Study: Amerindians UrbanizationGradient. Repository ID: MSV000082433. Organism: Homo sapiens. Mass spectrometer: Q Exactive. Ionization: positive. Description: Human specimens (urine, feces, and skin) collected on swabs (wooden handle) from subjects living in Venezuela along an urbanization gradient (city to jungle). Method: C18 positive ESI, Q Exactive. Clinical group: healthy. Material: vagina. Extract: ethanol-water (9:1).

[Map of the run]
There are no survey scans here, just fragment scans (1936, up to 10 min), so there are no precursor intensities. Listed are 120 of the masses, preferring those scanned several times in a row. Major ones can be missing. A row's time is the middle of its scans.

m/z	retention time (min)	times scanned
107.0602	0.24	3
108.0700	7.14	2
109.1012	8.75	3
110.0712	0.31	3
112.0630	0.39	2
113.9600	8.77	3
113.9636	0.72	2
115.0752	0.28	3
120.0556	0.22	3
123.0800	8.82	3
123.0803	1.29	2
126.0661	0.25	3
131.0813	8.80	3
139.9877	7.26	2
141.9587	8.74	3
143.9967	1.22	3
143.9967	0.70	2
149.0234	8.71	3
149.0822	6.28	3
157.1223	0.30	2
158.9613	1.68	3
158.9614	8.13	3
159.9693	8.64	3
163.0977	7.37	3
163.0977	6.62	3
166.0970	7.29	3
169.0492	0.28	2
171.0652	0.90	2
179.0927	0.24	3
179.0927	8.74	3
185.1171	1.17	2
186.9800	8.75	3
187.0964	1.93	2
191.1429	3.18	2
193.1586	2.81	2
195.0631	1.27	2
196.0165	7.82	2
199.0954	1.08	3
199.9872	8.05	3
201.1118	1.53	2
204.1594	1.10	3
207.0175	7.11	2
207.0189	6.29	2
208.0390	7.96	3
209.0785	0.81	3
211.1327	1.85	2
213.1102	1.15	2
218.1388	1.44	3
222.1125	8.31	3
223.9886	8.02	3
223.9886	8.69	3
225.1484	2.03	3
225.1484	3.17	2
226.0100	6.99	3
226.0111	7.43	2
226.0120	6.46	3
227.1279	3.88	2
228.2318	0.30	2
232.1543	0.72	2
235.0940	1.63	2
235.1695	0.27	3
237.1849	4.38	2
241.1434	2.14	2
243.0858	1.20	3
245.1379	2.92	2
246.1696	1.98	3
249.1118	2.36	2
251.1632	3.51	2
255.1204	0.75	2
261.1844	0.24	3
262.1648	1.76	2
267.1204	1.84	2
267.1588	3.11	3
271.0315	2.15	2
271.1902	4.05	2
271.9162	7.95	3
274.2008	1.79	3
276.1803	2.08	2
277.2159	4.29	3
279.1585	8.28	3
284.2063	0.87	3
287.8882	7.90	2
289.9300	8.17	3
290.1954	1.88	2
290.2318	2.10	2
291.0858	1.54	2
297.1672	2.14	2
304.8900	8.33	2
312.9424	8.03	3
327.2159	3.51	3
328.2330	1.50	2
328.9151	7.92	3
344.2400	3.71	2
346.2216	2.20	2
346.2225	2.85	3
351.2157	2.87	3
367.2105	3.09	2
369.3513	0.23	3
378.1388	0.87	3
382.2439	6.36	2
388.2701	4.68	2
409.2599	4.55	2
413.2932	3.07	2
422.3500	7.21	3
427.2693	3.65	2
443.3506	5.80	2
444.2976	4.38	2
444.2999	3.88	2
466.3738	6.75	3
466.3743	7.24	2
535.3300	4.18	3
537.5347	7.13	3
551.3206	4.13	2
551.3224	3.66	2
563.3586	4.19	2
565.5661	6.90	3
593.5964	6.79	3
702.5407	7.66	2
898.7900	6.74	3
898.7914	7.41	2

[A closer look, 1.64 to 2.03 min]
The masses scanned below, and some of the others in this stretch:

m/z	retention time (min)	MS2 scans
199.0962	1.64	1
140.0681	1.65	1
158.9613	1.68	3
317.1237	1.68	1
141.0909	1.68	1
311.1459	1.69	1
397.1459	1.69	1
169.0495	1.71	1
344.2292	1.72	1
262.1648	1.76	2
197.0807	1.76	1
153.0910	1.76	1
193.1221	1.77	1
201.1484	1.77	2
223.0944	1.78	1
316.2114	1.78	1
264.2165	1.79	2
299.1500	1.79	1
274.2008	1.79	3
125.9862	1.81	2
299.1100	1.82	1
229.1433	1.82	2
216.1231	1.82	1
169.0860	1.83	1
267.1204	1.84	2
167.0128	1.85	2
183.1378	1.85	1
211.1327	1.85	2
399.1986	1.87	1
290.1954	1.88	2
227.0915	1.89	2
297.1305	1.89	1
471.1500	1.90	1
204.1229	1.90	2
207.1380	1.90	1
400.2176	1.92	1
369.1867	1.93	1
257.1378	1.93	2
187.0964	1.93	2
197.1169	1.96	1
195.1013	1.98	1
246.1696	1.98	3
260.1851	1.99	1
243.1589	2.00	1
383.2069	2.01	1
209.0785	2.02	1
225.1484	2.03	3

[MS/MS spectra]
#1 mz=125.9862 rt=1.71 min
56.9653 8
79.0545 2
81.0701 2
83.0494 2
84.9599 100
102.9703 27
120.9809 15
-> Likely calcium adduct ion: CaC3H4NO2+. Confidence 0.65.

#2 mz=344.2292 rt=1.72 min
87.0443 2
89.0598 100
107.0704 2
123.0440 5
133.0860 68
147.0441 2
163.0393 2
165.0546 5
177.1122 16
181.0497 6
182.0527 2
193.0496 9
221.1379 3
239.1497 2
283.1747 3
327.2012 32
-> [M+NH4]+ of C14H30O8: heptaethylene glycol, OCCOCCOCCOCCOCCOCCOCCO. Confidence 0.95. Class: Organooxygen compounds.
Possible structures for C14H30O8 [M+NH4]+ (probability): heptaethylene glycol, OCCOCCOCCOCCOCCOCCOCCO 0.95; none of these 0.05
Assigned peaks: 89.0598 C4H9O2+; 123.0440 C7H7O2+; 165.0546 C9H9O3+; 177.1122 C8H17O4+; 327.2012 C14H31O8+ (loss of NH3)

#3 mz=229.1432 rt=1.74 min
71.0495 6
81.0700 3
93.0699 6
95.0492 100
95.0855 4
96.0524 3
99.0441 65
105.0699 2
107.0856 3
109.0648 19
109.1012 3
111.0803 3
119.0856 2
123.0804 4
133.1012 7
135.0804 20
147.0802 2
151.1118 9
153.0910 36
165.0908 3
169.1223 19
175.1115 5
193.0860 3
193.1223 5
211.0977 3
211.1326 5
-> Likely formula C12H20O4 ([M+H]+, ion C12H21O4+). Confidence 0.96.
Assigned peaks: 71.0495 C4H7O+; 93.0699 C7H9+; 95.0492 C6H7O+; 99.0441 C5H7O2+; 109.0648 C7H9O+; 151.1118 C10H15O+ (loss of C2H6O3); 153.0910 C9H13O2+ (loss of C3H8O2); 169.1223 C10H17O2+ (loss of C2H4O2); 175.1115 C12H15O+ (loss of 3 H2O); 193.1223 C12H17O2+ (loss of 2 H2O); 211.1326 C12H19O3+ (loss of H2O)

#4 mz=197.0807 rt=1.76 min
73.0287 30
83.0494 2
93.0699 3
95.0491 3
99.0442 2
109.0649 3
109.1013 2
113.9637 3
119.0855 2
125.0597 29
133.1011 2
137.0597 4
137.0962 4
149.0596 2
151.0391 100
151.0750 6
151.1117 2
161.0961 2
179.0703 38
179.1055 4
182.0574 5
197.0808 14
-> Ion formula C10H13O4+; adduct and structure open. Confidence 1.00. Class: Organooxygen compounds.
Assigned peaks: 73.0287 C3H5O2+; 125.0597 C7H9O2+ (loss of C3H4O2); 137.0597 C8H9O2+ (loss of C2H4O2); 151.0391 C8H7O3+ (loss of C2H6O); 151.0750 C9H11O2+ (loss of CH2O2); 179.0703 C10H11O3+ (loss of H2O); 197.0808 C10H13O4+ (precursor)

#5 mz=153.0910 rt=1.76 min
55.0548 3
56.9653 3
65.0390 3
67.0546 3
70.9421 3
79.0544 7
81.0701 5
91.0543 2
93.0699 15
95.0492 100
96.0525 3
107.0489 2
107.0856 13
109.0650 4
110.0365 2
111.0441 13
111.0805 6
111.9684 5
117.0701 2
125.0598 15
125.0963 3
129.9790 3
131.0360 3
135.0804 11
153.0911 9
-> Ion formula C9H13O2+; adduct and structure open. Confidence 1.00.
Assigned peaks: 79.0544 C6H7+ (loss of C3H6O2); 81.0701 C6H9+ (loss of C3H4O2); 93.0699 C7H9+ (loss of C2H4O2); 95.0492 C6H7O+ (loss of C3H6O); 107.0856 C8H11+ (loss of CH2O2); 111.0441 C6H7O2+ (loss of C3H6); 111.0805 C7H11O+ (loss of C2H2O); 125.0598 C7H9O2+ (loss of C2H4); 153.0911 C9H13O2+ (precursor)

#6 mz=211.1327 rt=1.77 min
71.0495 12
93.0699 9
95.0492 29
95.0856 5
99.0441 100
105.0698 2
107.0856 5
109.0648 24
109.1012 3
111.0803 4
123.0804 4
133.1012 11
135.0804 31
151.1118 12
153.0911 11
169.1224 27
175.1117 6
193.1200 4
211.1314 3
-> Comes out with scan 3, and together they fit one molecule, C12H20O4, as [M+H]+ there and [M+H-H2O]+ here. So this ion is probably C12H19O3+.
Assigned peaks: 71.0495 C4H7O+; 93.0699 C7H9+; 95.0492 C6H7O+; 95.0856 C7H11+; 99.0441 C5H7O2+; 107.0856 C8H11+; 109.0648 C7H9O+; 111.0803 C7H11O+; 151.1118 C10H15O+ (loss of C2H4O2); 153.0911 C9H13O2+ (loss of C3H6O); 169.1224 C10H17O2+ (loss of C2H2O); 175.1117 C12H15O+ (loss of 2 H2O); 211.1314 C12H19O3+ (precursor)

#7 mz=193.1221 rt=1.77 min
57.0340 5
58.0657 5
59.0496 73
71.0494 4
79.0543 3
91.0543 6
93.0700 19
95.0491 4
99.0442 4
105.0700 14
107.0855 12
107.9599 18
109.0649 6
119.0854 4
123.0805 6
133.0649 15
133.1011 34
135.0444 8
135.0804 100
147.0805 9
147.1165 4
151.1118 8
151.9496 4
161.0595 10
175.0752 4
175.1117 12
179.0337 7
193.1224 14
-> Elutes with scan 3, and together they fit one molecule, C12H20O4, as [M+H]+ there and [M+H-2H2O]+ here. That would make the ion C12H17O2+.
Assigned peaks: 57.0340 C3H5O+; 59.0496 C3H7O+; 71.0494 C4H7O+; 91.0543 C7H7+; 93.0700 C7H9+; 95.0491 C6H7O+ (loss of C6H10O); 105.0700 C8H9+ (loss of C4H8O2); 107.0855 C8H11+ (loss of C4H6O2); 109.0649 C7H9O+ (loss of C5H8O); 119.0854 C9H11+ (loss of C3H6O2); 133.0649 C9H9O+ (loss of C3H8O); 135.0444 C8H7O2+ (loss of C4H10); 147.0805 C10H11O+ (loss of C2H6O); 151.1118 C10H15O+ (loss of C2H2O); 175.1117 C12H15O+ (loss of H2O); 193.1224 C12H17O2+ (precursor)

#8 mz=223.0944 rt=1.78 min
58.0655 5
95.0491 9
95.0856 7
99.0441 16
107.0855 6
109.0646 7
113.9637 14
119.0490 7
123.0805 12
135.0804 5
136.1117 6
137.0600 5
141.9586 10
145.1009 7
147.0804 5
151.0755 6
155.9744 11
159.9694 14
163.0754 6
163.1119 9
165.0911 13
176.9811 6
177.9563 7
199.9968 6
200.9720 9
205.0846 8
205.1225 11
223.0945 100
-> Best ion formula, uncertain: C10H16NaO4+. A better scan would help confirm this.

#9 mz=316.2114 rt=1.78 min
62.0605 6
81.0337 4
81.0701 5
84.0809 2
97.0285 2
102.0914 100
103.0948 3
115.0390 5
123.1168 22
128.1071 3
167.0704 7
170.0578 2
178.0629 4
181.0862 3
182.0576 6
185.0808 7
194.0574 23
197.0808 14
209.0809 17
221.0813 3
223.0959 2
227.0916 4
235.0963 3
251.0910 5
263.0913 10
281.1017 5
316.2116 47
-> Likely formula C16H29NO5 ([M+H]+, ion C16H30NO5+). A better scan would help confirm this. Confidence 0.91.
Possible structures for C16H29NO5 [M+H]+ (probability): COC(=O)CCC(=O)OCCN1C(C)(C)CC(O)CC1(C)C 0.40; C=C(CC(=O)OC)OOCCN1C(C)(C)CC(O)CC1(C)C 0.04; none of these 0.56
Assigned peaks: 62.0605 C2H8NO+; 81.0337 C5H5O+; 81.0701 C6H9+; 102.0914 C5H12NO+; 115.0390 C5H7O3+; 123.1168 C9H15+; 167.0704 C9H11O3+; 185.0808 C9H13O4+; 316.2116 C16H30NO5+ (precursor)

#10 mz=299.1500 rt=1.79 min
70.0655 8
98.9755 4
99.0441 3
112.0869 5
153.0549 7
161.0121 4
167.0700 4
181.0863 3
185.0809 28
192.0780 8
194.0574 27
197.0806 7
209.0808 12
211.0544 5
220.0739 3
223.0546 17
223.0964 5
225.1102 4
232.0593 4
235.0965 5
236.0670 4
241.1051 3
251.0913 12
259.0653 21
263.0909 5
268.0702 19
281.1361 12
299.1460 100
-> By mass alone: 70.0655 C4H8N+.

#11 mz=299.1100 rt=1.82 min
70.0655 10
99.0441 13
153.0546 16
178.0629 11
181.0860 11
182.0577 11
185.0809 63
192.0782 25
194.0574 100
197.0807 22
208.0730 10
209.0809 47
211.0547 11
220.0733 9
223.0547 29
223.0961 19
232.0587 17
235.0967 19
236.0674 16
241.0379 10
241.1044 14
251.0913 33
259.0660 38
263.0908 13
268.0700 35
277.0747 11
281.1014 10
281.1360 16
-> By mass alone: 70.0655 C4H8N+.

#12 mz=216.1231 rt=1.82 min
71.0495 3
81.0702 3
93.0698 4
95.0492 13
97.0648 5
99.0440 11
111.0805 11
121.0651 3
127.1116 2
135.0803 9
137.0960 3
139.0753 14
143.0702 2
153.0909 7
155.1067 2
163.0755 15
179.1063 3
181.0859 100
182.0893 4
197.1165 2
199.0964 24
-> Likely formula C10H14O4 ([M+NH4]+, ion C10H18NO4+). Confidence 0.97.
Possible structures for C10H14O4 [M+NH4]+ (probability): 1-(2-methyl-5-oxooxolan-2-yl)pentane-1,4-dione, CC(=O)CCC(=O)C1(C)CCC(=O)O1 0.15; 5-methyl-5-[(5-oxooxolan-2-yl)methyl]oxolan-2-one, CC1(CC2CCC(=O)O2)CCC(=O)O1 0.03; none of these 0.82
Assigned peaks: 93.0698 C7H9+; 95.0492 C6H7O+; 97.0648 C6H9O+; 99.0440 C5H7O2+; 111.0805 C7H11O+; 139.0753 C8H11O2+ (loss of C2H7NO2); 153.0909 C9H13O2+ (loss of CH5NO2); 163.0755 C10H11O2+ (loss of 2 H2O + NH3); 181.0859 C10H13O3+ (loss of H2O + NH3); 199.0964 C10H15O4+ (loss of NH3)

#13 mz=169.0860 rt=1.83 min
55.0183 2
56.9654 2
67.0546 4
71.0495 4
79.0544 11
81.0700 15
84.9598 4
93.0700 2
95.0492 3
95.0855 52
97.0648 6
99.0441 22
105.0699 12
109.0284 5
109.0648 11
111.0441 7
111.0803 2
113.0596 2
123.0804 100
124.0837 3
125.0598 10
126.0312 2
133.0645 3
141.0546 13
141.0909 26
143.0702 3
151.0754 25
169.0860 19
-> Ion formula C9H13O3+; adduct and structure open. Confidence 1.00.
Assigned peaks: 67.0546 C5H7+; 71.0495 C4H7O+ (loss of C5H6O2); 79.0544 C6H7+ (loss of C3H6O3); 81.0700 C6H9+ (loss of C3H4O3); 95.0855 C7H11+ (loss of C2H2O3); 97.0648 C6H9O+ (loss of C3H4O2); 99.0441 C5H7O2+ (loss of C4H6O); 105.0699 C8H9+ (loss of CH2O2 + H2O); 109.0284 C6H5O2+ (loss of C3H8O); 109.0648 C7H9O+ (loss of C2H4O2); 111.0441 C6H7O2+ (loss of C3H6O); 125.0598 C7H9O2+ (loss of C2H4O); 141.0546 C7H9O3+ (loss of C2H4); 141.0909 C8H13O2+ (loss of CO); 151.0754 C9H11O2+ (loss of H2O); 169.0860 C9H13O3+ (precursor)

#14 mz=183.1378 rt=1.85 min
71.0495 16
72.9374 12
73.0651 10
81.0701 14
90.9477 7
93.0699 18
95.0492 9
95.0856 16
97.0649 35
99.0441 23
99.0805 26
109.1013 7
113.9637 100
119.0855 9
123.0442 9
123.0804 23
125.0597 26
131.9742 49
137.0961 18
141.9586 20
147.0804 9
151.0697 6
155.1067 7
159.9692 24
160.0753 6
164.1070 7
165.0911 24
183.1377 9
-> Ion formula C11H19O2+; adduct and structure open. A better scan would help confirm this.

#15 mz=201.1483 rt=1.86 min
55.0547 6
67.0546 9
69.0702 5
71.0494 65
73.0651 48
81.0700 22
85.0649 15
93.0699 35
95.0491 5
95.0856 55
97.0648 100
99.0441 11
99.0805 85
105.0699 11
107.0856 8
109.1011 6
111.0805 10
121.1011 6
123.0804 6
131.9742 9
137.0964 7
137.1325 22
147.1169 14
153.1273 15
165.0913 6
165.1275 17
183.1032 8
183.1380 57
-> Ion formula C11H21O3+; adduct and structure open. Confidence 1.00.
Assigned peaks: 55.0547 C4H7+; 67.0546 C5H7+; 69.0702 C5H9+; 71.0494 C4H7O+; 73.0651 C4H9O+; 81.0700 C6H9+; 85.0649 C5H9O+; 93.0699 C7H9+; 95.0491 C6H7O+; 95.0856 C7H11+; 97.0648 C6H9O+; 99.0441 C5H7O2+; 99.0805 C6H11O+; 105.0699 C8H9+; 107.0856 C8H11+; 109.1011 C8H13+ (loss of C3H8O3); 111.0805 C7H11O+ (loss of C4H10O2); 137.0964 C9H13O+; 137.1325 C10H17+ (loss of CH2O2 + H2O); 147.1169 C11H15+ (loss of 3 H2O); 153.1273 C10H17O+ (loss of CH4O2); 165.1275 C11H17O+ (loss of 2 H2O); 183.1380 C11H19O2+ (loss of H2O)

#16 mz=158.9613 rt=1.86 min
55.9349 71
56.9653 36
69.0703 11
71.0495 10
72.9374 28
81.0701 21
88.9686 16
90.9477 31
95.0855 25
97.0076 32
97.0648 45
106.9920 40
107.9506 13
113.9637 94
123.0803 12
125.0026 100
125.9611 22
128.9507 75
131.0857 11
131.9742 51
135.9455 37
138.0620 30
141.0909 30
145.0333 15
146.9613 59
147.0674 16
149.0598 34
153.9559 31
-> Reads as salt cluster ion. Confidence 0.97.

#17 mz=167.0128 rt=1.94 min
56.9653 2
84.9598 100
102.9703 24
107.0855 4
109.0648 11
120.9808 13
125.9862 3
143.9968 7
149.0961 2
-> Reads as inorganic or metal-containing ion. Confidence 0.80.

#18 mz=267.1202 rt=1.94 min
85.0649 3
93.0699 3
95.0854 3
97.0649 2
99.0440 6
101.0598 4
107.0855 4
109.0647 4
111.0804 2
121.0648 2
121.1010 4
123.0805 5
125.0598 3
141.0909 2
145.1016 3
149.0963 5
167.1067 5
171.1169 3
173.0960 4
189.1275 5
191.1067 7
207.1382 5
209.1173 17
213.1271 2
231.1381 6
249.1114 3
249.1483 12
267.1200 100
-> Likely formula C12H20O5 ([M+Na]+, ion C12H20NaO5+). Confidence 0.87.
Assigned peaks: 85.0649 C5H9O+; 93.0699 C7H9+; 95.0854 C7H11+; 97.0649 C6H9O+; 99.0440 C5H7O2+; 101.0598 C5H9O2+; 107.0855 C8H11+; 109.0647 C7H9O+; 111.0804 C7H11O+; 121.0648 C8H9O+; 125.0598 C7H9O2+; 141.0909 C8H13O2+; 145.1016 C11H13+; 149.0963 C10H13O+; 167.1067 C10H15O2+; 173.0960 C12H13O+; 191.1067 C12H15O2+; 209.1173 C12H17O3+; 249.1114 C12H18NaO4+ (loss of H2O); 267.1200 C12H20NaO5+ (precursor)

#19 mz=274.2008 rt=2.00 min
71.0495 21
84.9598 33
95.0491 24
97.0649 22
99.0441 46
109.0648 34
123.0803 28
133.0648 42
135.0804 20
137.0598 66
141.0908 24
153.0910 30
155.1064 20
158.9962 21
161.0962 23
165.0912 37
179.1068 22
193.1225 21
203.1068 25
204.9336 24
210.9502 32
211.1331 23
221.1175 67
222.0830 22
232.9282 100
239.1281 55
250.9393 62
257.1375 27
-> Best ion formula, uncertain: C14H28NO4+. A better scan would help confirm this. Some main peaks are unassigned, so the spectrum may be mixed.

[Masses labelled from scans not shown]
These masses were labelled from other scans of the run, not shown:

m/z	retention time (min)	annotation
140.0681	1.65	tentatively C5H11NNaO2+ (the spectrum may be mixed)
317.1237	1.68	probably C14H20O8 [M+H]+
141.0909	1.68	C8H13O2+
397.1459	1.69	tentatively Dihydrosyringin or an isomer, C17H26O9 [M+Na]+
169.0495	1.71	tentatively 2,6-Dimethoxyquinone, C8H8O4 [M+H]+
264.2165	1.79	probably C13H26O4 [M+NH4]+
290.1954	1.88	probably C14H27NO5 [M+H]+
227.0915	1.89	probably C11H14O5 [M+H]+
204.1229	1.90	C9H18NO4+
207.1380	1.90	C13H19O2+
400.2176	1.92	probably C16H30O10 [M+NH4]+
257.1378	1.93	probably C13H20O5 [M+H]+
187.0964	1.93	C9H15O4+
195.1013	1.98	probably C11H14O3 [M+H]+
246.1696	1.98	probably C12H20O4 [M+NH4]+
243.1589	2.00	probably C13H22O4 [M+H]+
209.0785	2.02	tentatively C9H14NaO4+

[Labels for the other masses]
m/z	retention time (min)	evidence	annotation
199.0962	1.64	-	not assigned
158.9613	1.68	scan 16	probably a salt cluster ion
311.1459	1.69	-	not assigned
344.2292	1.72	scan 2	heptaethylene glycol, C14H30O8 [M+NH4]+, usually a lab contaminant
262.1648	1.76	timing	probably [M+NH4]+ of the molecule that gives 267.1204 (C12H20O5)
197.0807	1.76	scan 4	C10H13O4+
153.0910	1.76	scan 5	C9H13O2+
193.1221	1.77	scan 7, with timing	probably [M+H-2H2O]+ of the molecule that gives 229.1433 (C12H20O4)
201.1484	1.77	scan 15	C11H21O3+
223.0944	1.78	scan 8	tentatively C10H16NaO4+
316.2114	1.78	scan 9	probably C16H29NO5 [M+H]+
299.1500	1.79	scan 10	not assigned
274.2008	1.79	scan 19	tentatively C14H28NO4+ (the spectrum may be mixed)
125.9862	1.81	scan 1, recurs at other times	probably a calcium adduct ion (perhaps background, or a peak's tail)
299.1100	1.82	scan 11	not assigned
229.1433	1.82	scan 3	probably C12H20O4 [M+H]+
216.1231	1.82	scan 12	probably C10H14O4 [M+NH4]+
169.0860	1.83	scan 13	C9H13O3+
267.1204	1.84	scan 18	probably C12H20O5 [M+Na]+
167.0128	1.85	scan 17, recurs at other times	probably an inorganic or metal-containing ion (perhaps background, or a peak's tail)
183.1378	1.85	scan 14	probably C11H19O2+
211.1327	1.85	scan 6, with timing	probably [M+H-H2O]+ of the molecule that gives 229.1433 (C12H20O4)
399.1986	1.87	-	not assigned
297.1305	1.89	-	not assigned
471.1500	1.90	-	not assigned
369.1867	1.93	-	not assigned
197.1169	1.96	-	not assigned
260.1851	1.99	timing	probably [M+NH4]+ of the molecule that gives 243.1589 (C13H22O4)
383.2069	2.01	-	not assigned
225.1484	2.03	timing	probably [M+H-H2O]+ of the molecule that gives 243.1589 (C13H22O4)

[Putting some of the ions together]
- At 1.82 min, 3 masses probably come from one molecule, C12H20O4: 229.1433 [M+H]+, 211.1327 [M+H-H2O]+ and 193.1221 [M+H-2H2O]+.
- At 1.84 min, 2 masses probably come from one molecule, C12H20O5: 267.1204 [M+Na]+ and 262.1648 [M+NH4]+.
- At 2.00 min, 3 masses probably come from one molecule, C13H22O4: 243.1589 [M+H]+, 260.1851 [M+NH4]+ and 225.1484 [M+H-H2O]+.